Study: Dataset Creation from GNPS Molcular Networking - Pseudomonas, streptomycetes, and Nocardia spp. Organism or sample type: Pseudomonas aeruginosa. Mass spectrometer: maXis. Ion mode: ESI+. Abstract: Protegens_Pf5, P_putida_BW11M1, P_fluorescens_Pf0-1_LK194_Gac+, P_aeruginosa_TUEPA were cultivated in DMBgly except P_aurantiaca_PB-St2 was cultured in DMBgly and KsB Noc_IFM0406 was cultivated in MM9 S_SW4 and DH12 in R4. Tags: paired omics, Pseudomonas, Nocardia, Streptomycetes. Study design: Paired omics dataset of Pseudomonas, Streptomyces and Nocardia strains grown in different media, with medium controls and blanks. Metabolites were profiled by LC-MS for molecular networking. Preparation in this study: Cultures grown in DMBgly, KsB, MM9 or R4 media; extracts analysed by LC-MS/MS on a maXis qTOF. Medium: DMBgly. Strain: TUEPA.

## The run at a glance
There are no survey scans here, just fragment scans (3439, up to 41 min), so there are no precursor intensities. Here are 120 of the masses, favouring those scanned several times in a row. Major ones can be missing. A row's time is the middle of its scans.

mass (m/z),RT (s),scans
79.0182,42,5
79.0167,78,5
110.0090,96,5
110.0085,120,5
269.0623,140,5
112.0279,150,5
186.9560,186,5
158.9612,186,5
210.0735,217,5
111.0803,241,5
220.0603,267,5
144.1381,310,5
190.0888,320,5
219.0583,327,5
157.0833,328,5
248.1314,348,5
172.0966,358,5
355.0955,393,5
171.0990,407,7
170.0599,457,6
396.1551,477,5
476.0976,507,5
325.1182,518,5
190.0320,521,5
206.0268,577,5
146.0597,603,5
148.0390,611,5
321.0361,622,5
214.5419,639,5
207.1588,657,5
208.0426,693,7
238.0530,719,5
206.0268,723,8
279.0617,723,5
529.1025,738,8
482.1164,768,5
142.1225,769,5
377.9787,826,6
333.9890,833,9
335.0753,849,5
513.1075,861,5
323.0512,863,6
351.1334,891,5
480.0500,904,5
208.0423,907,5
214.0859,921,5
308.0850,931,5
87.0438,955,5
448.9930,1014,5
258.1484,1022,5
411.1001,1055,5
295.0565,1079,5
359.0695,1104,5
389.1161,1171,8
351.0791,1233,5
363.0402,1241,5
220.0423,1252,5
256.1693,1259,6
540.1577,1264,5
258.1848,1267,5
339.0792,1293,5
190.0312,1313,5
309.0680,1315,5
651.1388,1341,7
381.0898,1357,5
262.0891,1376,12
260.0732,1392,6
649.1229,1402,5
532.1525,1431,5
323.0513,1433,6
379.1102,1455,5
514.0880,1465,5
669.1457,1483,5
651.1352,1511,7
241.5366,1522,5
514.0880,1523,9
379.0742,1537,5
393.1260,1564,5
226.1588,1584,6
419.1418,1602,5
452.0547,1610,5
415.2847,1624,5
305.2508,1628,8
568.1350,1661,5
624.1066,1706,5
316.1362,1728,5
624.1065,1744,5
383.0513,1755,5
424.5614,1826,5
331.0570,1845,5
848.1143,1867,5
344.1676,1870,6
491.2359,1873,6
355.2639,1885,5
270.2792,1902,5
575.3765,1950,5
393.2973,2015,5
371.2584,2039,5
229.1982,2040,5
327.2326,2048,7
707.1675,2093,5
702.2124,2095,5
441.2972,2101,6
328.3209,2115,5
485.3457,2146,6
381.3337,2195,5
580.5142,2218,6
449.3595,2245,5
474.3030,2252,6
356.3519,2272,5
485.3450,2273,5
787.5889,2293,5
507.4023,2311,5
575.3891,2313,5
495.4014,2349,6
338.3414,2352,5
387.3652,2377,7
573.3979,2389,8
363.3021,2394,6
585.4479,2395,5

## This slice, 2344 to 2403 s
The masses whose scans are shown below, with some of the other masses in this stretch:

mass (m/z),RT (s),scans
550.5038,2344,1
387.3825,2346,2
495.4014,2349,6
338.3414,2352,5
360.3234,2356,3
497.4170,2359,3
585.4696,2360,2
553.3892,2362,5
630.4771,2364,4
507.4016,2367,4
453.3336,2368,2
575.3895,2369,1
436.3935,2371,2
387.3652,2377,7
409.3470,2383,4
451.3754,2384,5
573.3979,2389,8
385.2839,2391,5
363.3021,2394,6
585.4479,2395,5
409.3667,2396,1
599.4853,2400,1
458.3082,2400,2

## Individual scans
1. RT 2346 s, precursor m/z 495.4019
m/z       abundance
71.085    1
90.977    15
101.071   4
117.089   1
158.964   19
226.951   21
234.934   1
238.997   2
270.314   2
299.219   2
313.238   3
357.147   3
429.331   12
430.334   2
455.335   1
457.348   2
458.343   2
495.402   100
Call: Fragments with one fitting formula: 101.071 C4H9N2O+, 71.085 C5H11+.

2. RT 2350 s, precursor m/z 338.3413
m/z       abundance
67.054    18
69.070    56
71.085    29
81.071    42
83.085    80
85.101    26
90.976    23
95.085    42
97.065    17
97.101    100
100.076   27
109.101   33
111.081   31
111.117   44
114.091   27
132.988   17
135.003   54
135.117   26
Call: Tentatively the lipid FA 22:1 amide (C22H43NO, [M+H]+).
Peak formulas, by exact mass:
67.054 C5H7+
69.070 C5H9+
71.085 C5H11+
81.071 C6H9+
83.085 C6H11+
85.101 C6H13+
95.085 C7H11+
97.065 C6H9O+
97.101 C7H13+
100.076 C5H10NO+
109.101 C8H13+
111.081 C7H11O+
111.117 C8H15+
114.091 C6H12NO+
135.117 C10H15+

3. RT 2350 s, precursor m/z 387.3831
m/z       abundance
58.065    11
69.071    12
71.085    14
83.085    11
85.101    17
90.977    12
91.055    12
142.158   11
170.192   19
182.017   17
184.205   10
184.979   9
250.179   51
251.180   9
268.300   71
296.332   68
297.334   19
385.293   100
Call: Ion formula C24H51O3+; adduct and structure open. This scan alone may not settle the call. Much of the strong signal is not assigned to this ion.

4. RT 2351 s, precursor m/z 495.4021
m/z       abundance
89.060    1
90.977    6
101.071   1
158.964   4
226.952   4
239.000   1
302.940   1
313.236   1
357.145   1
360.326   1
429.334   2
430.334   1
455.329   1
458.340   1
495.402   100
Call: Fragments with one fitting formula: 101.071 C4H9N2O+, 89.060 C4H9O2+.

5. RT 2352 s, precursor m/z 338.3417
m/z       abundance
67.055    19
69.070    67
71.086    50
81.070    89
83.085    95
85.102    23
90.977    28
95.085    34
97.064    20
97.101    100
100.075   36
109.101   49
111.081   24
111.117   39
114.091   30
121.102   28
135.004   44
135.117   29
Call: Tentatively the lipid FA 22:1 amide (C22H43NO, [M+H]+).
Peak formulas, by exact mass:
67.055 C5H7+
69.070 C5H9+
71.086 C5H11+
81.070 C6H9+
83.085 C6H11+
85.102 C6H13+
95.085 C7H11+
97.101 C7H13+
100.075 C5H10NO+
109.101 C8H13+
111.081 C7H11O+
111.117 C8H15+
114.091 C6H12NO+
121.102 C9H13+
135.117 C10H15+

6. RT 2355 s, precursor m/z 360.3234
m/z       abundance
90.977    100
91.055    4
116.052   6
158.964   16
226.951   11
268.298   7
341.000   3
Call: Elutes with scan 2, and the two masses fit one molecule, C22H43NO, as [M+H]+ there and [M+Na]+ here. The ion is then C22H43NNaO+.

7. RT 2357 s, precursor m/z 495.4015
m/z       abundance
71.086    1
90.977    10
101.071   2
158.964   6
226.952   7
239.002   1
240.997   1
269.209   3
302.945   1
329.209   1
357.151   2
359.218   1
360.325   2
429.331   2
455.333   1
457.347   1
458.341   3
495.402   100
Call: Fragments with one fitting formula: 101.071 C4H9N2O+, 71.086 C5H11+.

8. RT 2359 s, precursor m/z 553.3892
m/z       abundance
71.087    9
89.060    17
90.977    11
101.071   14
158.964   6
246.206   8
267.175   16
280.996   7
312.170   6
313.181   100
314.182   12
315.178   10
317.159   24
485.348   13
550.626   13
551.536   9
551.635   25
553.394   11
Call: Ion formula probably C30H58NaO5S+. This scan alone may not settle the call.
Ranked candidates for C30H58O5S [M+Na]+:
Didodecyl 3,3'-sulphinylbispropionate, CCCCCCCCCCCCOC(=O)CC[S+]([O-])CCC(=O)OCCCCCCCCCCCC: 0.24
none of these: 0.76
Peak formulas, by exact mass:
71.087 C5H11+
313.181 C15H30NaO3S+
553.394 C30H58NaO5S+ precursor

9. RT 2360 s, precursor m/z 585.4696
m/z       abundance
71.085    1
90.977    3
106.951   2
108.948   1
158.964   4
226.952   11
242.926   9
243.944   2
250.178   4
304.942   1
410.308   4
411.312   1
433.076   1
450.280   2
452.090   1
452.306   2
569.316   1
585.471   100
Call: Fragments with one fitting formula: 71.085 C5H11+.

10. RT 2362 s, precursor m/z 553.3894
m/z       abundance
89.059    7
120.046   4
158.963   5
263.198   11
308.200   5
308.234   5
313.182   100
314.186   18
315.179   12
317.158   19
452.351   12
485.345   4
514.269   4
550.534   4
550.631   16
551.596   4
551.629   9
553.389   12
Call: Ion formula probably C30H58NaO5S+. This scan alone may not settle the call.
Ranked candidates for C30H58O5S [M+Na]+:
Didodecyl 3,3'-sulphinylbispropionate, CCCCCCCCCCCCOC(=O)CC[S+]([O-])CCC(=O)OCCCCCCCCCCCC: 0.24
none of these: 0.76
Peak formulas, by exact mass:
263.198 C15H28NaO2+
313.182 C15H30NaO3S+
553.389 C30H58NaO5S+ precursor

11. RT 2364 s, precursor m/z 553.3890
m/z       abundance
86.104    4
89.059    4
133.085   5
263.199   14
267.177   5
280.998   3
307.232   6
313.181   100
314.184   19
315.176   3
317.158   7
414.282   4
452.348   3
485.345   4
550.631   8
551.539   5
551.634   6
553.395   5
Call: Ion formula probably C30H58NaO5S+. This scan alone may not settle the call.
Ranked candidates for C30H58O5S [M+Na]+:
Didodecyl 3,3'-sulphinylbispropionate, CCCCCCCCCCCCOC(=O)CC[S+]([O-])CCC(=O)OCCCCCCCCCCCC: 0.24
none of these: 0.76
Peak formulas, by exact mass:
263.199 C15H28NaO2+
313.181 C15H30NaO3S+
553.395 C30H58NaO5S+ precursor

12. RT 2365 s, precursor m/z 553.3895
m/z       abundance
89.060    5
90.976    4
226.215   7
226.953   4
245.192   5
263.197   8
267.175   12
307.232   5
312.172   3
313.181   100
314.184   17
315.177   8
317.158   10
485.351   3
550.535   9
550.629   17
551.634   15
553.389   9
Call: Ion formula probably C30H58NaO5S+. This scan alone may not settle the call.
Ranked candidates for C30H58O5S [M+Na]+:
Didodecyl 3,3'-sulphinylbispropionate, CCCCCCCCCCCCOC(=O)CC[S+]([O-])CCC(=O)OCCCCCCCCCCCC: 0.24
none of these: 0.76
Peak formulas, by exact mass:
307.232 C16H35O3S+
313.181 C15H30NaO3S+
553.389 C30H58NaO5S+ precursor

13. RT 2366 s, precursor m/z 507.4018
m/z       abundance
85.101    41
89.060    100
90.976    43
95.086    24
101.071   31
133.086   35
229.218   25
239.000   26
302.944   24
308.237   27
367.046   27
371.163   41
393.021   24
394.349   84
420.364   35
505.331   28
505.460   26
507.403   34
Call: Fragments with one fitting formula: 101.071 C4H9N2O+, 89.060 C4H9O2+, 85.101 C6H13+. Often a marker: 89.060 (polyethylene glycol unit); isomers are possible.

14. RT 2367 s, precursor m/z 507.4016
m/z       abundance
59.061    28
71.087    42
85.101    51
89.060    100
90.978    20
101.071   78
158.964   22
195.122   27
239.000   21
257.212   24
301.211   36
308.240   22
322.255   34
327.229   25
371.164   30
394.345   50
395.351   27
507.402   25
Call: Fragments with one fitting formula: 101.071 C4H9N2O+, 89.060 C4H9O2+, 85.101 C6H13+, 59.061 C2H7N2+. Often a marker: 89.060 (polyethylene glycol unit); isomers are possible.

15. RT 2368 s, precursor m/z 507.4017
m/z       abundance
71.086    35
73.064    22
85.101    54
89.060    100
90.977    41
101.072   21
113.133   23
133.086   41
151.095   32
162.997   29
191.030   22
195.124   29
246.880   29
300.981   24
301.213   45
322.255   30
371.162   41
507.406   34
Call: Fragments with one fitting formula: 133.086 C6H13O3+, 113.133 C8H17+, 89.060 C4H9O2+, 85.101 C6H13+, 71.086 C5H11+. Often a marker: 133.086 (polyethylene glycol unit), 89.060 (polyethylene glycol unit); isomers are possible.

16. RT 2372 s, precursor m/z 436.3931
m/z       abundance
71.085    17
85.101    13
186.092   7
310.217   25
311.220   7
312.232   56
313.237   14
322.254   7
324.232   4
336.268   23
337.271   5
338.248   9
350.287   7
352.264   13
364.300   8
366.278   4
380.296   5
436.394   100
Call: Fragments with one fitting formula: 85.101 C6H13+, 71.085 C5H11+.

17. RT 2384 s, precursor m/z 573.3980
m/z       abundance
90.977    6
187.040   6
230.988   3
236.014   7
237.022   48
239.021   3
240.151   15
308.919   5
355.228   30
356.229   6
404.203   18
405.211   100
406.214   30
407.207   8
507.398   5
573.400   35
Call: Ion formula probably C30H62NaO4S2+.
Peak formulas, by exact mass:
187.040 C6H12NaO3S+
355.228 C18H36NaO3S+
405.211 C18H38NaO4S2+
573.400 C30H62NaO4S2+ precursor

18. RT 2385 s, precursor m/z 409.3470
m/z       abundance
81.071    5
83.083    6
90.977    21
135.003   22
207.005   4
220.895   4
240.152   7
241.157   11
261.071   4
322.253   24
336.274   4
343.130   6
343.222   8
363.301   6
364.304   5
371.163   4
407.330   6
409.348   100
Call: Ion formula probably C24H50NaOS+. This ion alone may not settle the call.

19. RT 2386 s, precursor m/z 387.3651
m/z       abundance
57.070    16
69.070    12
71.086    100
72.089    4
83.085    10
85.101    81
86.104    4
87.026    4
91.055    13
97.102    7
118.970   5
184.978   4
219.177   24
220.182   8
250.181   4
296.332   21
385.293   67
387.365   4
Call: Ion C24H51OS+, likely [M+H]+ of C24H50OS; structure open.
Ranked candidates for C24H50OS [M+H]+:
1-dodecylsulfinyldodecane, CCCCCCCCCCCCS(=O)CCCCCCCCCCCC: 0.30
5-dodecan-5-ylsulfinyldodecane, CCCCCCCC(CCCC)S(=O)C(CCCC)CCCCCCC: 0.06
none of these: 0.64
Peak formulas, by exact mass:
57.070 C4H9+
69.070 C5H9+
71.086 C5H11+
83.085 C6H11+
85.101 C6H13+
87.026 C4H7S+
219.177 C12H27OS+
387.365 C24H51OS+ precursor

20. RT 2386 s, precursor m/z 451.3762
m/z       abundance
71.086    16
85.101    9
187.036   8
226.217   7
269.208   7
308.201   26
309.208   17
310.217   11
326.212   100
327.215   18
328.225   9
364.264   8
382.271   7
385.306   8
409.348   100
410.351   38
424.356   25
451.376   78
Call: Fragments with one fitting formula: 85.101 C6H13+, 71.086 C5H11+.

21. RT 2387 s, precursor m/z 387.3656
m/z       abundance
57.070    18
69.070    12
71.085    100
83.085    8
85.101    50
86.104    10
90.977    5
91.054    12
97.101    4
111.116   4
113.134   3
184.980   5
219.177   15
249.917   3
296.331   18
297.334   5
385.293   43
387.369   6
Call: Ion C24H51OS+, likely [M+H]+ of C24H50OS; structure open.
Ranked candidates for C24H50OS [M+H]+:
1-dodecylsulfinyldodecane, CCCCCCCCCCCCS(=O)CCCCCCCCCCCC: 0.29
5-dodecan-5-ylsulfinyldodecane, CCCCCCCC(CCCC)S(=O)C(CCCC)CCCCCCC: 0.06
none of these: 0.65
Peak formulas, by exact mass:
57.070 C4H9+
69.070 C5H9+
71.085 C5H11+
83.085 C6H11+
85.101 C6H13+
219.177 C12H27OS+
387.369 C24H51OS+ precursor

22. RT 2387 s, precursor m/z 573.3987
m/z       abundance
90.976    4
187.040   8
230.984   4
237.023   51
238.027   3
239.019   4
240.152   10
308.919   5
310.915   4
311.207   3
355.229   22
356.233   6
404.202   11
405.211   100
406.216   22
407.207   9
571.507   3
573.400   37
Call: Ion formula probably C30H62NaO4S2+.
Peak formulas, by exact mass:
355.229 C18H36NaO3S+
405.211 C18H38NaO4S2+
573.400 C30H62NaO4S2+ precursor

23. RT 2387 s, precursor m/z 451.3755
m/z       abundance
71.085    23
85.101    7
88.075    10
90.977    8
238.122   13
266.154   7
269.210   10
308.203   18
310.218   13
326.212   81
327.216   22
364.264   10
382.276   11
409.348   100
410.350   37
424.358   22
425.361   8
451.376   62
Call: Fragments with one fitting formula: 88.075 C4H10NO+, 85.101 C6H13+, 71.085 C5H11+.

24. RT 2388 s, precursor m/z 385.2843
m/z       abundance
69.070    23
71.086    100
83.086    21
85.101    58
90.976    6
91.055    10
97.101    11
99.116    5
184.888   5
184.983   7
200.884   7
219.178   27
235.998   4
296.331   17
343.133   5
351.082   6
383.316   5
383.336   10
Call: Fragments with one fitting formula: 97.101 C7H13+, 91.055 C7H7+, 85.101 C6H13+, 83.086 C6H11+, 71.086 C5H11+, 69.070 C5H9+.

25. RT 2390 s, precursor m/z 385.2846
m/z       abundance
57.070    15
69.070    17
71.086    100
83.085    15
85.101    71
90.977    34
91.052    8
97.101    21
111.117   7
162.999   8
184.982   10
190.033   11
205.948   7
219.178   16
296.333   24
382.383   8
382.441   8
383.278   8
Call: Fragments with one fitting formula: 111.117 C8H15+, 97.101 C7H13+, 85.101 C6H13+, 83.085 C6H11+, 71.086 C5H11+, 69.070 C5H9+, 57.070 C4H9+.

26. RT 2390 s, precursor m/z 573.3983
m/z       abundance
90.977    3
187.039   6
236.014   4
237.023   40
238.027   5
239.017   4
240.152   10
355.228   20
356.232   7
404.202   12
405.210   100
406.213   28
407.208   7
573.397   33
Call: Ion formula probably C30H62NaO4S2+.
Peak formulas, by exact mass:
237.023 C6H14NaO4S2+
355.228 C18H36NaO3S+
405.210 C18H38NaO4S2+
573.397 C30H62NaO4S2+ precursor

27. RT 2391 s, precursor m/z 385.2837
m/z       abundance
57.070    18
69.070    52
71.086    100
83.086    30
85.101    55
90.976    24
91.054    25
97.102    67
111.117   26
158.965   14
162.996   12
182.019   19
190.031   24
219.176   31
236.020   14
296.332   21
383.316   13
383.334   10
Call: Fragments with one fitting formula: 111.117 C8H15+, 97.102 C7H13+, 91.054 C7H7+, 85.101 C6H13+, 83.086 C6H11+, 71.086 C5H11+, 69.070 C5H9+, 57.070 C4H9+. Often a marker: 91.054 (benzyl or tropylium); isomers are possible. Candidate ion formulas, none certain: C24H37N2O2+, score 0.29.

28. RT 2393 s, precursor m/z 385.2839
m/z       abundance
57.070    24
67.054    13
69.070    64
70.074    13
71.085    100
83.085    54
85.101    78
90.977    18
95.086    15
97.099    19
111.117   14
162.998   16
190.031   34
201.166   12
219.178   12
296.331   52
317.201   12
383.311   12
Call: Fragments with one fitting formula: 111.117 C8H15+, 95.086 C7H11+, 85.101 C6H13+, 83.085 C6H11+, 71.085 C5H11+, 69.070 C5H9+, 67.054 C5H7+, 57.070 C4H9+. Candidate ion formulas, none certain: C24H37N2O2+, score 0.39.

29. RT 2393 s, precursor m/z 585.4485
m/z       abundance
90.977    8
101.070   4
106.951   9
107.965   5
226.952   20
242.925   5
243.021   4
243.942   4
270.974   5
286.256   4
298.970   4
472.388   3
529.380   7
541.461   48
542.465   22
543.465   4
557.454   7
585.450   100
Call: Losses from the precursor: CO to 557.454, CO2 to 541.461.

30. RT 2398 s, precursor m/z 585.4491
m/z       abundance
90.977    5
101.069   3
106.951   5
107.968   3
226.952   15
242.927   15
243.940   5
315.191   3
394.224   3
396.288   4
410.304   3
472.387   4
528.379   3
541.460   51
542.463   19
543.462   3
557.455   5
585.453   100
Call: Losses from the precursor: CO to 557.455, CO2 to 541.460.

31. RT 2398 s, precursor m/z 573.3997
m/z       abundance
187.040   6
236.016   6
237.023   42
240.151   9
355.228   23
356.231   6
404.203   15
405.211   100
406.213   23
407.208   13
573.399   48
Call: Ion formula probably C30H62NaO4S2+.
Peak formulas, by exact mass:
237.023 C6H14NaO4S2+
355.228 C18H36NaO3S+
405.211 C18H38NaO4S2+
573.399 C30H62NaO4S2+ precursor

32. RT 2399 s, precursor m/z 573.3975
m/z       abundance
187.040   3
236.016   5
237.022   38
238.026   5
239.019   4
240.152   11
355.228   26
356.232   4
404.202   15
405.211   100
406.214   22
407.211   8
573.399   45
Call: Ion formula probably C30H62NaO4S2+.
Peak formulas, by exact mass:
355.228 C18H36NaO3S+
405.211 C18H38NaO4S2+
573.399 C30H62NaO4S2+ precursor

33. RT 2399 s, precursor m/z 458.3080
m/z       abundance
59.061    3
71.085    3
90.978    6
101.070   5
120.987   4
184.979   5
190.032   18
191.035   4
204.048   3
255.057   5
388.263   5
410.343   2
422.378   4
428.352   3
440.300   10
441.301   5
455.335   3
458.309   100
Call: Losses from the precursor: H2O to 440.300. Fragments with one fitting formula: 59.061 C2H7N2+.

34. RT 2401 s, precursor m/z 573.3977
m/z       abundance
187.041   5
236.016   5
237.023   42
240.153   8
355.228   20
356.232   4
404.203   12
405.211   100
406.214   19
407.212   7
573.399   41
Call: Ion formula probably C30H62NaO4S2+.
Peak formulas, by exact mass:
187.041 C6H12NaO3S+
355.228 C18H36NaO3S+
405.211 C18H38NaO4S2+
573.399 C30H62NaO4S2+ precursor

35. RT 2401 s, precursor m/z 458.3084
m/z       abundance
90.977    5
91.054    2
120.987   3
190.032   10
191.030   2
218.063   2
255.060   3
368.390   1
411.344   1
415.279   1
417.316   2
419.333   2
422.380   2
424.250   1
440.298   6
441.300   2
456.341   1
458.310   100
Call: Losses from the precursor: H2O to 440.298. Fragments with one fitting formula: 91.054 C7H7+. Often a marker: 91.054 (benzyl or tropylium); isomers are possible.

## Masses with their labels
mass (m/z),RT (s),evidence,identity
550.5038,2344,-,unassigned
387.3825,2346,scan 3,probably C24H51O3+ (the spectrum may be mixed)
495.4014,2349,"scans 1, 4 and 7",unassigned
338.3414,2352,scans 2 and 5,"tentatively FA 22:1 amide, C22H43NO [M+H]+, usually a lab contaminant"
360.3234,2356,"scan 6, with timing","probably [M+Na]+ of the molecule that gives 338.3414 (tentatively FA 22:1 amide), usually a lab contaminant"
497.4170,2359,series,"likely a PEG-type polymer or detergent, one of a series with steps of C2H4O"
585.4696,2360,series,"likely a PEG-type polymer or detergent, one of a series with steps of C2H4O"
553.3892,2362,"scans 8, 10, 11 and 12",tentatively C30H58NaO5S+
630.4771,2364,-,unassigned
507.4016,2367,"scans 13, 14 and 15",unassigned
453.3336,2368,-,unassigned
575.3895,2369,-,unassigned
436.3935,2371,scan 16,unassigned
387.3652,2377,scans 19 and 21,probably C24H50OS [M+H]+
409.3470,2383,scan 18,tentatively C24H50NaOS+
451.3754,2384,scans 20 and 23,unassigned
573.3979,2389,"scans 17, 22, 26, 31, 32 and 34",tentatively C30H62NaO4S2+
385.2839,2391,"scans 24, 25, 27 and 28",unassigned
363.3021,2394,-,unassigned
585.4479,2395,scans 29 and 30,unassigned
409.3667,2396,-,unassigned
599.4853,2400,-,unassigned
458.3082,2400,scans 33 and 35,unassigned

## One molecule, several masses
- At 2352 s, 2 masses probably come from one molecule, tentatively FA 22:1 amide (C22H43NO), usually a lab contaminant: 338.3414 [M+H]+ and 360.3234 [M+Na]+.